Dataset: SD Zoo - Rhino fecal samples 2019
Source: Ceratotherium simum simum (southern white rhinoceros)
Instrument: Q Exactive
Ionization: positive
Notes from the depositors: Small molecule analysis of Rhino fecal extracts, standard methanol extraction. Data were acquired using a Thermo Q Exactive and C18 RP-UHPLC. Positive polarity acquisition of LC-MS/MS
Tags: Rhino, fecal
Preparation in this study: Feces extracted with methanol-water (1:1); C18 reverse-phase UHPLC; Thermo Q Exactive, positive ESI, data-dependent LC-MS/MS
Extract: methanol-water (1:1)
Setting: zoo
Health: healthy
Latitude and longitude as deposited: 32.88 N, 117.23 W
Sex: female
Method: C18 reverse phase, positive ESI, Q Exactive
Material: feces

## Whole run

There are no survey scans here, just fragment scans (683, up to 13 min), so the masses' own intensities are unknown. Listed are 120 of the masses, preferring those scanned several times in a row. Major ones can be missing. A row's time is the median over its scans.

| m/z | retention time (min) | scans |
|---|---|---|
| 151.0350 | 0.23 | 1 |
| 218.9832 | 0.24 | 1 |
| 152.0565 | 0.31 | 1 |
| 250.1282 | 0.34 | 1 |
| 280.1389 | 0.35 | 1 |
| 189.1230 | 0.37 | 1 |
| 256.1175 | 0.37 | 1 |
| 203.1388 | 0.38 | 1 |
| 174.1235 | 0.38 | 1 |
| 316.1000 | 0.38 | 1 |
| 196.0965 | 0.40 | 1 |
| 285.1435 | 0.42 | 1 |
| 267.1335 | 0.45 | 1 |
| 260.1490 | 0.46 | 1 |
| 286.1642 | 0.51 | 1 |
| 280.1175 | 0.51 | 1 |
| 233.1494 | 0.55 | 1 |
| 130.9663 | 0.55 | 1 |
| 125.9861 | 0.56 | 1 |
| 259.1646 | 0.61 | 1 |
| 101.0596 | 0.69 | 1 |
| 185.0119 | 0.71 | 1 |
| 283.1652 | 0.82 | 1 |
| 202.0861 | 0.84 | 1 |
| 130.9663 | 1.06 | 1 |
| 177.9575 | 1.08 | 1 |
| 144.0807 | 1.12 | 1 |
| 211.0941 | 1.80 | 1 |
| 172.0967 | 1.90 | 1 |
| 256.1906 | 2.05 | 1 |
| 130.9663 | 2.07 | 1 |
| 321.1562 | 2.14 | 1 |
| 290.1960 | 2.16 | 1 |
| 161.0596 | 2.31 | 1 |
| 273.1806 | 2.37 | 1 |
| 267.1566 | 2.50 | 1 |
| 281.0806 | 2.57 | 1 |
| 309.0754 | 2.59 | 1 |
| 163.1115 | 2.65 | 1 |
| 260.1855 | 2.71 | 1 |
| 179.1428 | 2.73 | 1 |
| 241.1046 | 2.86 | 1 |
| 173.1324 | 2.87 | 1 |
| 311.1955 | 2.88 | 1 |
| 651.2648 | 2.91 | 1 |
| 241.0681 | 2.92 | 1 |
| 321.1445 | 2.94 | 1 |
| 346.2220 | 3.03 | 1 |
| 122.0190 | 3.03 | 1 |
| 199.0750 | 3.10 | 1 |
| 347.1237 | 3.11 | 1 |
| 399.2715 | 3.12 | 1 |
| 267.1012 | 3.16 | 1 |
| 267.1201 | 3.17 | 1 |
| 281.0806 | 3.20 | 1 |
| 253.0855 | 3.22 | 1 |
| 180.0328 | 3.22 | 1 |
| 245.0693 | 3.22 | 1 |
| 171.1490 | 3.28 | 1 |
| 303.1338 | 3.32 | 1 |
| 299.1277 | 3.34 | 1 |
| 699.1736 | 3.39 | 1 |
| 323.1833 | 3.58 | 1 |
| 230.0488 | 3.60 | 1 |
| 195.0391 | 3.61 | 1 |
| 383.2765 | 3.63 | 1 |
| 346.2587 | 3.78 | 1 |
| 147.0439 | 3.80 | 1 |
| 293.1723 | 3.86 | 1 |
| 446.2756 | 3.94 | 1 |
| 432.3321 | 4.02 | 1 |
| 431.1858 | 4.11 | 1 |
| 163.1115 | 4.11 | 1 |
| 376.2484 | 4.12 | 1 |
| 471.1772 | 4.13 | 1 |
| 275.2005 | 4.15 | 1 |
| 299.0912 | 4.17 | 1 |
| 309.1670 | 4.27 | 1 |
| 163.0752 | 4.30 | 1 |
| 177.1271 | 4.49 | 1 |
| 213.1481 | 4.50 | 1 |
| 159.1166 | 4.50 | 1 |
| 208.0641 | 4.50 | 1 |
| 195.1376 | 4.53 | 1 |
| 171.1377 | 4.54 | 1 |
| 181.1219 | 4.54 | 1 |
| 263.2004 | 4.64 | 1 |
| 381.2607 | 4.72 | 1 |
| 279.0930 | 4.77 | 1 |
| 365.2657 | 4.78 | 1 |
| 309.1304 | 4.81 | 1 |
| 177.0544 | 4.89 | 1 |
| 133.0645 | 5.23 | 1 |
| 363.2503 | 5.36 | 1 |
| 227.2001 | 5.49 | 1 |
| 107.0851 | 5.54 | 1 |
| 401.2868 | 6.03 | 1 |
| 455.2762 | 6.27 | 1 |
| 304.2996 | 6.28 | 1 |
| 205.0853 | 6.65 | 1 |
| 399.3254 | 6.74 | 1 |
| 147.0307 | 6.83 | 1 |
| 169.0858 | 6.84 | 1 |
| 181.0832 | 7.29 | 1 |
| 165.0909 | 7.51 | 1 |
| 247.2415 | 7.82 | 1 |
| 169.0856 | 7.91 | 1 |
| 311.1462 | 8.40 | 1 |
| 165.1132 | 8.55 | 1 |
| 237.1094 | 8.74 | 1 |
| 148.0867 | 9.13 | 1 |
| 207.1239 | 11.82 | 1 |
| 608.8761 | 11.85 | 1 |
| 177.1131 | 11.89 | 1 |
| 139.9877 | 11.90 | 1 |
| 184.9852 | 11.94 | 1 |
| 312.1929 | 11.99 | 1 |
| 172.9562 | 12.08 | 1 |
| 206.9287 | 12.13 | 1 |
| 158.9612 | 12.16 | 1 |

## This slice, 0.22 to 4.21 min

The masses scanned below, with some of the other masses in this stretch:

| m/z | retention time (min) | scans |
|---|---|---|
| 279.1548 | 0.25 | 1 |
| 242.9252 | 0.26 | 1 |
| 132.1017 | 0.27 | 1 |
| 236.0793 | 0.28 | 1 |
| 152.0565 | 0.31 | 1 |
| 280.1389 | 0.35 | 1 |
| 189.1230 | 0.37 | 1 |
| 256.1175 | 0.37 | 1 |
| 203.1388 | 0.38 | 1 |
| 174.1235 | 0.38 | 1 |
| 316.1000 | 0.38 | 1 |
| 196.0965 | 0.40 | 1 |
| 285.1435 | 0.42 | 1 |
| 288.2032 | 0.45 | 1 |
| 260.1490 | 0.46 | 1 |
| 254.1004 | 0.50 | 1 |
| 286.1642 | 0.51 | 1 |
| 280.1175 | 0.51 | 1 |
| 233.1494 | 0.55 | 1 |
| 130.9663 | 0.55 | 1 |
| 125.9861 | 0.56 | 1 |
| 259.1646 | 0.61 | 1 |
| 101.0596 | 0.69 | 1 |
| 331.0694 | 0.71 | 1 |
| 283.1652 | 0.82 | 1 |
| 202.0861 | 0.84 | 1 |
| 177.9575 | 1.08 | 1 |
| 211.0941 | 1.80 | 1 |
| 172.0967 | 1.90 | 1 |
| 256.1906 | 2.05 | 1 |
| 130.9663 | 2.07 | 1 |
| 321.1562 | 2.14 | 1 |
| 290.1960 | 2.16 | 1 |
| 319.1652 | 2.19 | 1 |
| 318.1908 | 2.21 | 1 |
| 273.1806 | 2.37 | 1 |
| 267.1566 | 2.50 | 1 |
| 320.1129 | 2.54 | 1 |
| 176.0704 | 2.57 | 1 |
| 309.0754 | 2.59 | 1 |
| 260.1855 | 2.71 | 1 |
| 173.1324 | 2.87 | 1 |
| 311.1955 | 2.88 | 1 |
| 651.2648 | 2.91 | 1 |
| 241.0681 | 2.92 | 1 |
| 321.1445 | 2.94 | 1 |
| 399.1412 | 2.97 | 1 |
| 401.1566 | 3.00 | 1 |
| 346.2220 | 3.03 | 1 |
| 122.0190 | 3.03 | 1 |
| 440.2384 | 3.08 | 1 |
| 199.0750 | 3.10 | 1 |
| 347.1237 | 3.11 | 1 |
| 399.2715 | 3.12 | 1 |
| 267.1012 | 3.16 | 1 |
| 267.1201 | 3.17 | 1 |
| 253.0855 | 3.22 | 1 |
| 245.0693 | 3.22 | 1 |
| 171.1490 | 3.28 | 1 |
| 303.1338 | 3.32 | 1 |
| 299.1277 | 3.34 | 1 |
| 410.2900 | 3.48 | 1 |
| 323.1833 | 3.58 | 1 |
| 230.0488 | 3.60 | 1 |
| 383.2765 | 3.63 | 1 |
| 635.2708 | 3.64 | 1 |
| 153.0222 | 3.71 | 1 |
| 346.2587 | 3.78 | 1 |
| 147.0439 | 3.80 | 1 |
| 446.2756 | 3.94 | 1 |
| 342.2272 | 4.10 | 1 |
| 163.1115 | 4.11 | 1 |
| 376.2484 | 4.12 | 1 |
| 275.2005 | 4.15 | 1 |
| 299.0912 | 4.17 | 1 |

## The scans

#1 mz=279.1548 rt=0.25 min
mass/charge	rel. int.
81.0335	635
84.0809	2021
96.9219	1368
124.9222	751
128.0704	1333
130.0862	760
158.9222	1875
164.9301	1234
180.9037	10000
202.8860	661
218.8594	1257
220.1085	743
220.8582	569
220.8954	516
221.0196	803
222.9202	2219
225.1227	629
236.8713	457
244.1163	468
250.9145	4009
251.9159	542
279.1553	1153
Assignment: Likely formula C11H22N2O6 ([M+H]+, ion C11H23N2O6+). Some main peaks are unassigned, so the spectrum may be mixed.

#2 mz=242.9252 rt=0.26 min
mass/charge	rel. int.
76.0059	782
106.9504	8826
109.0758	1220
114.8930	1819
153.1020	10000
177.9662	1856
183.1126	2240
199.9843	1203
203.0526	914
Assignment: Reads as inorganic or metal-containing ion. A better scan would help confirm this. Estimated probability 0.78.

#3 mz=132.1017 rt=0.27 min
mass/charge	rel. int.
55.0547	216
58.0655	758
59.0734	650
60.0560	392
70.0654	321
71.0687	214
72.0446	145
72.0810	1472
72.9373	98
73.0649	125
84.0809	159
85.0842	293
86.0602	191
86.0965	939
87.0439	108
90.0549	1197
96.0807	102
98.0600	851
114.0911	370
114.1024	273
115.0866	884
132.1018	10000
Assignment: Likely formula C6H13NO2 ([M+H]+, ion C6H14NO2+). Estimated probability 0.80.
Assigned peaks:
- 55.0547 C4H7+ loss of C2H7NO2
- 58.0655 C3H8N+ loss of C3H6O2
- 70.0654 C4H8N+ loss of C2H6O2
- 72.0446 C3H6NO+ loss of C3H8O
- 72.0810 C4H10N+ loss of C2H4O2
- 73.0649 C4H9O+ loss of C2H5NO
- 84.0809 C5H10N+ loss of CH4O2
- 86.0602 C4H8NO+ loss of C2H6O
- 86.0965 C5H12N+ loss of CH2O2
- 87.0439 C4H7O2+ loss of C2H7N
- 90.0549 C3H8NO2+ loss of C3H6
- 96.0807 C6H10N+ loss of 2 H2O
- 98.0600 C5H8NO+
- 114.0911 C6H12NO+ loss of H2O
- 132.1018 C6H14NO2+ (precursor)

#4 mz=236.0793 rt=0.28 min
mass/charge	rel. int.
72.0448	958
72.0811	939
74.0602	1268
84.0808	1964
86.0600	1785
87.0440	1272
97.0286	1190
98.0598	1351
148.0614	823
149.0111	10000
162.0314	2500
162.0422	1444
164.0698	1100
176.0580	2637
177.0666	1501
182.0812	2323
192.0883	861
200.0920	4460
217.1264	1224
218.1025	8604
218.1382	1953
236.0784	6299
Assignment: Precursor loses C2H4O2 to 176.0580. By mass alone: 148.0614 C6H6N5+, 98.0598 C5H8NO+, 97.0286 C5H5O2+, 87.0440 C4H7O2+, 86.0600 C4H8NO+, 84.0808 C5H10N+, 74.0602 C3H8NO+, 72.0811 C4H10N+, 72.0448 C3H6NO+. No confident formula. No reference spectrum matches.

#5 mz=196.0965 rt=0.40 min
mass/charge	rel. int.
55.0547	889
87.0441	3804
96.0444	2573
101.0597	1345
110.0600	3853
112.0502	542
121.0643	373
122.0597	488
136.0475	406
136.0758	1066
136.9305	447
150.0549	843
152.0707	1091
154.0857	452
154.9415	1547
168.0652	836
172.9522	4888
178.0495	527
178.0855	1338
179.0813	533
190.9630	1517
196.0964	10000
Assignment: Composition C10H14NO3+; not identified further. Estimated probability 0.99.
Assigned peaks:
- 55.0547 C4H7+
- 87.0441 C4H7O2+
- 96.0444 C5H6NO+
- 101.0597 C5H9O2+ loss of C5H5NO
- 110.0600 C6H8NO+ loss of C4H6O2
- 121.0643 C8H9O+ loss of C2H5NO2
- 122.0597 C7H8NO+ loss of C3H6O2
- 136.0758 C8H10NO+ loss of C2H4O2
- 150.0549 C8H8NO2+ loss of C2H6O
- 152.0707 C8H10NO2+ loss of C2H4O
- 154.0857 C8H12NO2+ loss of C2H2O
- 168.0652 C8H10NO3+ loss of C2H4
- 178.0855 C10H12NO2+ loss of H2O
- 196.0964 C10H14NO3+ (precursor)

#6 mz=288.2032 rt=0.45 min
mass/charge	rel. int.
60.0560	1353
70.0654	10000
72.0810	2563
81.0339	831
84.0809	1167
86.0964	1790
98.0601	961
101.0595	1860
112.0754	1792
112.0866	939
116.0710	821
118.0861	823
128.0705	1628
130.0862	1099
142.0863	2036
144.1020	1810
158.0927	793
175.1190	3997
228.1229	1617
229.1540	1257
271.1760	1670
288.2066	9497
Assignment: Precursor loses NH3 to 271.1760. Tentative formulas, best first: C12H26N5O3+, score 0.86. Top candidate: [M+H]+ of C12H25N5O3. Under C12H26N5O3+: fragment formulas: 271.1760 C12H23N4O3+, 229.1540 C11H21N2O3+, 175.1190 C6H15N4O2+, 158.0927 C6H12N3O2+, 144.1020 C7H14NO2+, 142.0863 C7H12NO2+, 130.0862 C6H12NO2+, 128.0705 C6H10NO2+, 118.0861 C5H12NO2+, 116.0710 C5H10NO2+, 112.0866 C5H10N3+, 112.0754 C6H10NO+, 101.0595 C5H9O2+, 98.0601 C5H8NO+, 86.0964 C5H12N+, 84.0809 C5H10N+, 81.0339 C5H5O+, 72.0810 C4H10N+, 70.0654 C4H8N+. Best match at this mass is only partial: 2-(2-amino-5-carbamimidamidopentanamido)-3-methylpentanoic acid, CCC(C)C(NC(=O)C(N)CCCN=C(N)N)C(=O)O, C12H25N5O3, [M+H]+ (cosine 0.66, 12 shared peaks). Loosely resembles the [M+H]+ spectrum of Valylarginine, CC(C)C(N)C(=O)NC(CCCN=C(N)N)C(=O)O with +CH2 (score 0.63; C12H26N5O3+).

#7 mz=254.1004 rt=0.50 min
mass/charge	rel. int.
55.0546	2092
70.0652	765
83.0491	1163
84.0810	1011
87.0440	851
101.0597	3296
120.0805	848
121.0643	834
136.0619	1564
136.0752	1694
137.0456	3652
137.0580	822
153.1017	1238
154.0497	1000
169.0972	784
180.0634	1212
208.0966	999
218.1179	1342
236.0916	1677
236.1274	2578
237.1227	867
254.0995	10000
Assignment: Ion formula probably C10H17NNaO5+. This ion alone may not settle the call. Estimated probability 0.53.
Assigned peaks:
- 55.0546 C4H7+
- 70.0652 C4H8N+
- 83.0491 C5H7O+
- 84.0810 C5H10N+
- 87.0440 C4H7O2+
- 101.0597 C5H9O2+
- 120.0805 C8H10N+
- 121.0643 C8H9O+
- 136.0752 C8H10NO+
- 137.0580 C6H10NaO2+
- 154.0497 C7H8NO3+
- 180.0634 C7H11NNaO3+ loss of C3H6O2
- 254.0995 C10H17NNaO5+ (precursor)

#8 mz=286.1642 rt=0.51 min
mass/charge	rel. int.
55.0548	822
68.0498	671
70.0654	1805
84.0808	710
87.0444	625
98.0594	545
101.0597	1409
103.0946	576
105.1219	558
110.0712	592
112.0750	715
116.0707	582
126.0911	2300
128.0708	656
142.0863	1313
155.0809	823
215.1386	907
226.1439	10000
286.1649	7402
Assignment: Precursor loses C2H4O2 to 226.1439. Tentative formulas, best first: C14H24NO5+, score 0.50. Under C14H24NO5+: fragment formulas: 226.1439 C12H20NO3+, 142.0863 C7H12NO2+, 128.0708 C6H10NO2+, 126.0911 C7H12NO+, 116.0707 C5H10NO2+, 112.0750 C6H10NO+, 101.0597 C5H9O2+, 98.0594 C5H8NO+, 87.0444 C4H7O2+, 84.0808 C5H10N+, 70.0654 C4H8N+, 68.0498 C4H6N+, 55.0548 C4H7+. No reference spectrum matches.

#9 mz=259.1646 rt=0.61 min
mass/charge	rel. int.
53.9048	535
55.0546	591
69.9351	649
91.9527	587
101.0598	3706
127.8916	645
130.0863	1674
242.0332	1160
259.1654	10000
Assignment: Likely formula C12H22N2O4 ([M+H]+, ion C12H23N2O4+). Estimated probability 0.82.
Assigned peaks:
- 55.0546 C4H7+
- 101.0598 C5H9O2+
- 130.0863 C6H12NO2+
- 259.1654 C12H23N2O4+ (precursor)

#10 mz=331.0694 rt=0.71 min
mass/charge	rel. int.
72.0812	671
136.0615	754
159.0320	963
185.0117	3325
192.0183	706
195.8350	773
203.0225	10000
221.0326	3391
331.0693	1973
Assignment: Precursor loses C6H10O4 to 185.0117. By mass alone: 136.0615 C5H6N5+, 72.0812 C4H10N+. No confident formula. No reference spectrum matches.

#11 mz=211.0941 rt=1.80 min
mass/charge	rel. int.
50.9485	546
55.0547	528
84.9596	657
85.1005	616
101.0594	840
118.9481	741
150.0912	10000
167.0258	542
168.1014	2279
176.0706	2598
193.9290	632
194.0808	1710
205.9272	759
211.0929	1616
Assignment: By mass alone: 101.0594 C5H9O2+. No confident formula. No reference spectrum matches.

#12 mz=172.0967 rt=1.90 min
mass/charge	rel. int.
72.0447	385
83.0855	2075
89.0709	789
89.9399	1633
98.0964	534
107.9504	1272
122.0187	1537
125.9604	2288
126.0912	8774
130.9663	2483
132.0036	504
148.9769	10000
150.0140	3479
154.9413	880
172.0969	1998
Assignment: Ion formula probably C8H14NO3+. The call may need more than this one scan. Some main peaks are unassigned, so the spectrum may be mixed.

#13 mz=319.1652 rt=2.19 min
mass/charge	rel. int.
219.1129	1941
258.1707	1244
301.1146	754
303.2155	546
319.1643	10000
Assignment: Ion formula probably C17H23N2O4+.

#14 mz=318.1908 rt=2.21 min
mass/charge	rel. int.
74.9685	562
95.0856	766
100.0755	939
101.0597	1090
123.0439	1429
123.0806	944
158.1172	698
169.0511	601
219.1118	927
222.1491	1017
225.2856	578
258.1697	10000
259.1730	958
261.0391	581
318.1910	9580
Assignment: Ion formula probably C15H28NO6+. Estimated probability 0.79.
Assigned peaks:
- 95.0856 C7H11+
- 100.0755 C5H10NO+
- 101.0597 C5H9O2+
- 123.0439 C7H7O2+
- 123.0806 C8H11O+
- 158.1172 C8H16NO2+
- 222.1491 C13H20NO2+
- 258.1697 C13H24NO4+ loss of C2H4O2
- 318.1910 C15H28NO6+ (precursor)

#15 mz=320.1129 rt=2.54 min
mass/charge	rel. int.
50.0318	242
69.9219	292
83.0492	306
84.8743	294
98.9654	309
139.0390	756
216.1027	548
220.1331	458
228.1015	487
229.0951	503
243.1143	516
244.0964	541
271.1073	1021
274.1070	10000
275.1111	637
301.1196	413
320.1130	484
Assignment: Likely formula C16H17NO6 ([M+H]+, ion C16H18NO6+). Estimated probability 0.81.
Assigned peaks:
- 139.0390 C7H7O3+
- 216.1027 C13H14NO2+
- 220.1331 C13H18NO2+ loss of C3O4
- 228.1015 C14H14NO2+ loss of C2H4O4
- 244.0964 C14H14NO3+ loss of C2H4O3
- 274.1070 C15H16NO4+ loss of CH2O2
- 320.1130 C16H18NO6+ (precursor)

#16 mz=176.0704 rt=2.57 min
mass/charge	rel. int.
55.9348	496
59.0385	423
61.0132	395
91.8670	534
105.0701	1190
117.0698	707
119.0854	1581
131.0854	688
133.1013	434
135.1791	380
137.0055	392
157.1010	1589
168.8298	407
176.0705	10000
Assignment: Ion formula probably C10H10NO2+.

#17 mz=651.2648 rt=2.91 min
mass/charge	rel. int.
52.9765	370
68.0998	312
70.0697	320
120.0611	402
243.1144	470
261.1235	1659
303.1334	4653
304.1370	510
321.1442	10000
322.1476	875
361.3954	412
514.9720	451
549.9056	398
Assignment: Ion formula probably C33H39N4O10+. Estimated probability 0.64.
Assigned peaks:
- 261.1235 C14H17N2O3+
- 303.1334 C16H19N2O4+
- 321.1442 C16H21N2O5+

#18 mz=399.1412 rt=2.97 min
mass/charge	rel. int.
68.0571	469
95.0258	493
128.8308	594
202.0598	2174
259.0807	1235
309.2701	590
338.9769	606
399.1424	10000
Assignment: Ion formula probably C20H24NaO7+. Estimated probability 0.79.
Candidates for C20H24O7 [M+Na]+, with the chance of each:
- COc1cc(C(O)C(CO)Oc2ccc(C=CCO)cc2OC)ccc1O: 0.10
- CC=Cc1cc(O)c(OC(C)C(O)c2cc(O)c(O)c(OC)c2)c(OC)c1 (in silico): 0.04
- something else: 0.86
Assigned peaks:
- 202.0598 C10H11NaO3+•
- 259.0807 C11H15O7+
- 399.1424 C20H24NaO7+ (precursor)

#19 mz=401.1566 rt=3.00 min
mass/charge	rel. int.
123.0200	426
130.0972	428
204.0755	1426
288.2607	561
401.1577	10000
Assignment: Ion formula probably C20H26NaO7+. Estimated probability 0.88.
Candidates for C20H26O7 [M+Na]+, with the chance of each:
- 4,7,9,9'-Tetrahydroxy-3,3'-dimethoxy-8-O-4'-neolignan, COc1cc(C(O)C(CO)Oc2ccc(CCCO)cc2OC)ccc1O: 0.13
- something else: 0.87
Assigned peaks:
- 204.0755 C10H13NaO3+•
- 401.1577 C20H26NaO7+ (precursor)

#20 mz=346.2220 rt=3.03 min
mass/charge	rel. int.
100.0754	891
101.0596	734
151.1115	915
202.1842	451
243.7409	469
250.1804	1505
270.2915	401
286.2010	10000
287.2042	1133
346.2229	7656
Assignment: Likely formula C17H31NO6 ([M+H]+, ion C17H32NO6+). Estimated probability 0.76.
Assigned peaks:
- 100.0754 C5H10NO+
- 101.0596 C5H9O2+
- 151.1115 C10H15O+
- 250.1804 C15H24NO2+
- 286.2010 C15H28NO4+ loss of C2H4O2
- 346.2229 C17H32NO6+ (precursor)

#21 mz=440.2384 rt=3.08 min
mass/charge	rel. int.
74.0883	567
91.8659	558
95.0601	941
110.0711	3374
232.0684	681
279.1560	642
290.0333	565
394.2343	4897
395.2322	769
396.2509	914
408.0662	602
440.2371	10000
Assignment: Likely formula C21H33N3O7 ([M+H]+, ion C21H34N3O7+). Estimated probability 0.81.
Assigned peaks:
- 95.0601 C5H7N2+
- 110.0711 C5H8N3+
- 232.0684 C8H12N2O6+•
- 394.2343 C20H32N3O5+ loss of CH2O2
- 440.2371 C21H34N3O7+ (precursor)

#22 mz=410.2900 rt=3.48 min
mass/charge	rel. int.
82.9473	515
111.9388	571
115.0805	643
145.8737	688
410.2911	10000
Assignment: Ion formula probably C23H40NO5+. A better scan would help confirm this.

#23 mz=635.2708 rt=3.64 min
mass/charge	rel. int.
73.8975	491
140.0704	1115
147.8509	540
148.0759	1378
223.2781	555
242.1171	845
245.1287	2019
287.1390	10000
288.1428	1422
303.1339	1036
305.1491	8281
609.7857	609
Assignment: Likely formula C33H38N4O9 ([M+H]+, ion C33H39N4O9+). Estimated probability 0.74.
Assigned peaks:
- 140.0704 C7H10NO2+
- 148.0759 C9H10NO+
- 242.1171 C15H16NO2+
- 245.1287 C14H17N2O2+
- 287.1390 C16H19N2O3+
- 303.1339 C16H19N2O4+
- 305.1491 C16H21N2O4+

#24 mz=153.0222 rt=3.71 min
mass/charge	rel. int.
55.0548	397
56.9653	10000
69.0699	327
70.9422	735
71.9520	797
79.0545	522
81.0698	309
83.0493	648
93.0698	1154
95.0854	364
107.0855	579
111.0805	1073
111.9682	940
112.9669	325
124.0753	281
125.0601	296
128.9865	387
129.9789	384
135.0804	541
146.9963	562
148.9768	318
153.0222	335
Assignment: Reads as inorganic or metal-containing ion. Estimated probability 0.80.

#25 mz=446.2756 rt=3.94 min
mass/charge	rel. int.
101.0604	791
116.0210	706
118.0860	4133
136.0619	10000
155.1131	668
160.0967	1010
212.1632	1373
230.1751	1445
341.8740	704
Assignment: By mass alone: 160.0967 C7H14NO3+, 136.0619 C5H6N5+, 118.0860 C5H12NO2+. Tentative formulas, best first: C23H36N5O4+, score 0.18. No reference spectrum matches.

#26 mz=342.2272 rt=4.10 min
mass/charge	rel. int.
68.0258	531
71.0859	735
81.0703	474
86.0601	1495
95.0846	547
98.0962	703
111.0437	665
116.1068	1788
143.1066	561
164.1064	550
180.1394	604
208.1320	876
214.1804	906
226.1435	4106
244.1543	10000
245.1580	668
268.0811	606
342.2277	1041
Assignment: Ion formula probably C18H32NO5+. Estimated probability 0.82.
Assigned peaks:
- 71.0859 C5H11+
- 81.0703 C6H9+
- 86.0601 C4H8NO+
- 95.0846 C7H11+
- 98.0962 C6H12N+
- 111.0437 C6H7O2+
- 116.1068 C6H14NO+
- 143.1066 C8H15O2+
- 164.1064 C10H14NO+
- 214.1804 C12H24NO2+
- 226.1435 C12H20NO3+
- 244.1543 C12H22NO4+ loss of C6H10O
- 342.2277 C18H32NO5+ (precursor)

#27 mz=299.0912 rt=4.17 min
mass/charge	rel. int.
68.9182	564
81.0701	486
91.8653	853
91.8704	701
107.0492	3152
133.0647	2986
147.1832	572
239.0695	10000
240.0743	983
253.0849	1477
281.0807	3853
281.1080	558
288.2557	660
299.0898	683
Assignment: Likely formula C17H14O5 ([M+H]+, ion C17H15O5+). Estimated probability 0.88.
Candidates for C17H14O5 [M+H]+, with the chance of each:
- 3-(1,8-dihydroxy-9-oxo-10H-anthracen-2-yl)propanoic acid, O=C(O)CCc1ccc2c(c1O)C(=O)c1c(O)cccc1C2: 0.12
- something else: 0.88
Assigned peaks:
- 81.0701 C6H9+
- 107.0492 C7H7O+
- 133.0647 C9H9O+
- 239.0695 C15H11O3+ loss of C2H4O2
- 253.0849 C16H13O3+ loss of CH2O2
- 281.0807 C17H13O4+ loss of H2O
- 299.0898 C17H15O5+ (precursor)

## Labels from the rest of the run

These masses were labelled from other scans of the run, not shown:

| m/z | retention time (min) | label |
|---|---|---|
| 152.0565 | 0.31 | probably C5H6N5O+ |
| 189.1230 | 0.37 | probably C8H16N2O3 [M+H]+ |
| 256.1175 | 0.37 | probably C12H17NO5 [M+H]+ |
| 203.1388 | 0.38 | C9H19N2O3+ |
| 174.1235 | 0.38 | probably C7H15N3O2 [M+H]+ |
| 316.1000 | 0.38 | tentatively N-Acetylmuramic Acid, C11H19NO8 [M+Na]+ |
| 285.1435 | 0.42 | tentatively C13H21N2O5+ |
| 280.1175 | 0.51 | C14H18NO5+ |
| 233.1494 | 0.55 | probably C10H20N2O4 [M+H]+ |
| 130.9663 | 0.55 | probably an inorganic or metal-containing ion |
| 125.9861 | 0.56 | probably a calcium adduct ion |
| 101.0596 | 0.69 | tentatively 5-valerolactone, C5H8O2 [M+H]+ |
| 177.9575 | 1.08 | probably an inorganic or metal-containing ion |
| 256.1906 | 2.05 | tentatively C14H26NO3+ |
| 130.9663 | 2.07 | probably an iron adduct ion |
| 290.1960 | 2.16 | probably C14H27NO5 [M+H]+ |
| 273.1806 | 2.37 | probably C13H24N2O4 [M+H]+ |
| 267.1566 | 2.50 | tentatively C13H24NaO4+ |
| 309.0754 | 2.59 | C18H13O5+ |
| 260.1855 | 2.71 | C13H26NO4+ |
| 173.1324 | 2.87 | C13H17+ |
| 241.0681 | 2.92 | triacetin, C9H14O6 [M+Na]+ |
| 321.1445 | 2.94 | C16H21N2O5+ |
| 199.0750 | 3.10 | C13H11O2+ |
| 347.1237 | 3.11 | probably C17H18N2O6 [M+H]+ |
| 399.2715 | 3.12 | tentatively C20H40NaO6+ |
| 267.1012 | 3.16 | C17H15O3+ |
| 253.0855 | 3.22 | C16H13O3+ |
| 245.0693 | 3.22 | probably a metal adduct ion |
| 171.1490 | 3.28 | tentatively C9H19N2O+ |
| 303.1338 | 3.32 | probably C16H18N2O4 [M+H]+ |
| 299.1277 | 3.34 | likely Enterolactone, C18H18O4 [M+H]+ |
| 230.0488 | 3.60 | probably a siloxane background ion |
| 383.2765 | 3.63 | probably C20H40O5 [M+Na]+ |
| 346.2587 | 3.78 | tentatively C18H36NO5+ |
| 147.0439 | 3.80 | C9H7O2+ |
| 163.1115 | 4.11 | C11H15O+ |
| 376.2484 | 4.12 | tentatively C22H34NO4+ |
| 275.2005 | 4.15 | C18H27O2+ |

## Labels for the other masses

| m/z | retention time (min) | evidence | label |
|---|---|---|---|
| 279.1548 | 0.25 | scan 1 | probably C11H22N2O6 [M+H]+ (the spectrum may be mixed) |
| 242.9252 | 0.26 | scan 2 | probably an inorganic or metal-containing ion |
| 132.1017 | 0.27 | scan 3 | probably C6H13NO2 [M+H]+ |
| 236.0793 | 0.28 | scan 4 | no label |
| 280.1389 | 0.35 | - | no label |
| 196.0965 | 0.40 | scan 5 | C10H14NO3+ |
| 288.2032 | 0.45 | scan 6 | no label |
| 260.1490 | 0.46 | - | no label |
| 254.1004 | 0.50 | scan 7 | tentatively C10H17NNaO5+ |
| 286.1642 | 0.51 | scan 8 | no label |
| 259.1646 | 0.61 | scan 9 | probably C12H22N2O4 [M+H]+ |
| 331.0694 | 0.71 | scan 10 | no label |
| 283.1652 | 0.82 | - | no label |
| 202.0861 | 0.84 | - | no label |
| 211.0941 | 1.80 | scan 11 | no label |
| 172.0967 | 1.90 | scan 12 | tentatively C8H14NO3+ (the spectrum may be mixed) |
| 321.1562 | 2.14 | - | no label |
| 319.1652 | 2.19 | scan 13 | tentatively C17H23N2O4+ |
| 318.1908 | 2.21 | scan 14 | tentatively C15H28NO6+ |
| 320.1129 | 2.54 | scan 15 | probably C16H17NO6 [M+H]+ |
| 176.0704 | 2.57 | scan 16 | tentatively C10H10NO2+ |
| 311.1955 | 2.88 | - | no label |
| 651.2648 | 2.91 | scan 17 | tentatively C33H39N4O10+ |
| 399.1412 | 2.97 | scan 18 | tentatively C20H24NaO7+ |
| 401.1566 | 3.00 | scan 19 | tentatively C20H26NaO7+ |
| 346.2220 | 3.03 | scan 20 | probably C17H31NO6 [M+H]+ |
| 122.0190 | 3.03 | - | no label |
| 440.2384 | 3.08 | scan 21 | probably C21H33N3O7 [M+H]+ |
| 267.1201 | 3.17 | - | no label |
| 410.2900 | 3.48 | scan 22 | tentatively C23H40NO5+ |
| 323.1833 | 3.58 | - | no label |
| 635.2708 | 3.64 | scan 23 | probably C33H38N4O9 [M+H]+ |
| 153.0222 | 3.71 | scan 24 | probably an inorganic or metal-containing ion |
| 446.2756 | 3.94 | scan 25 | no label |
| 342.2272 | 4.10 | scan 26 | tentatively C18H32NO5+ |
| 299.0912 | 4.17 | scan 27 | probably C17H14O5 [M+H]+ |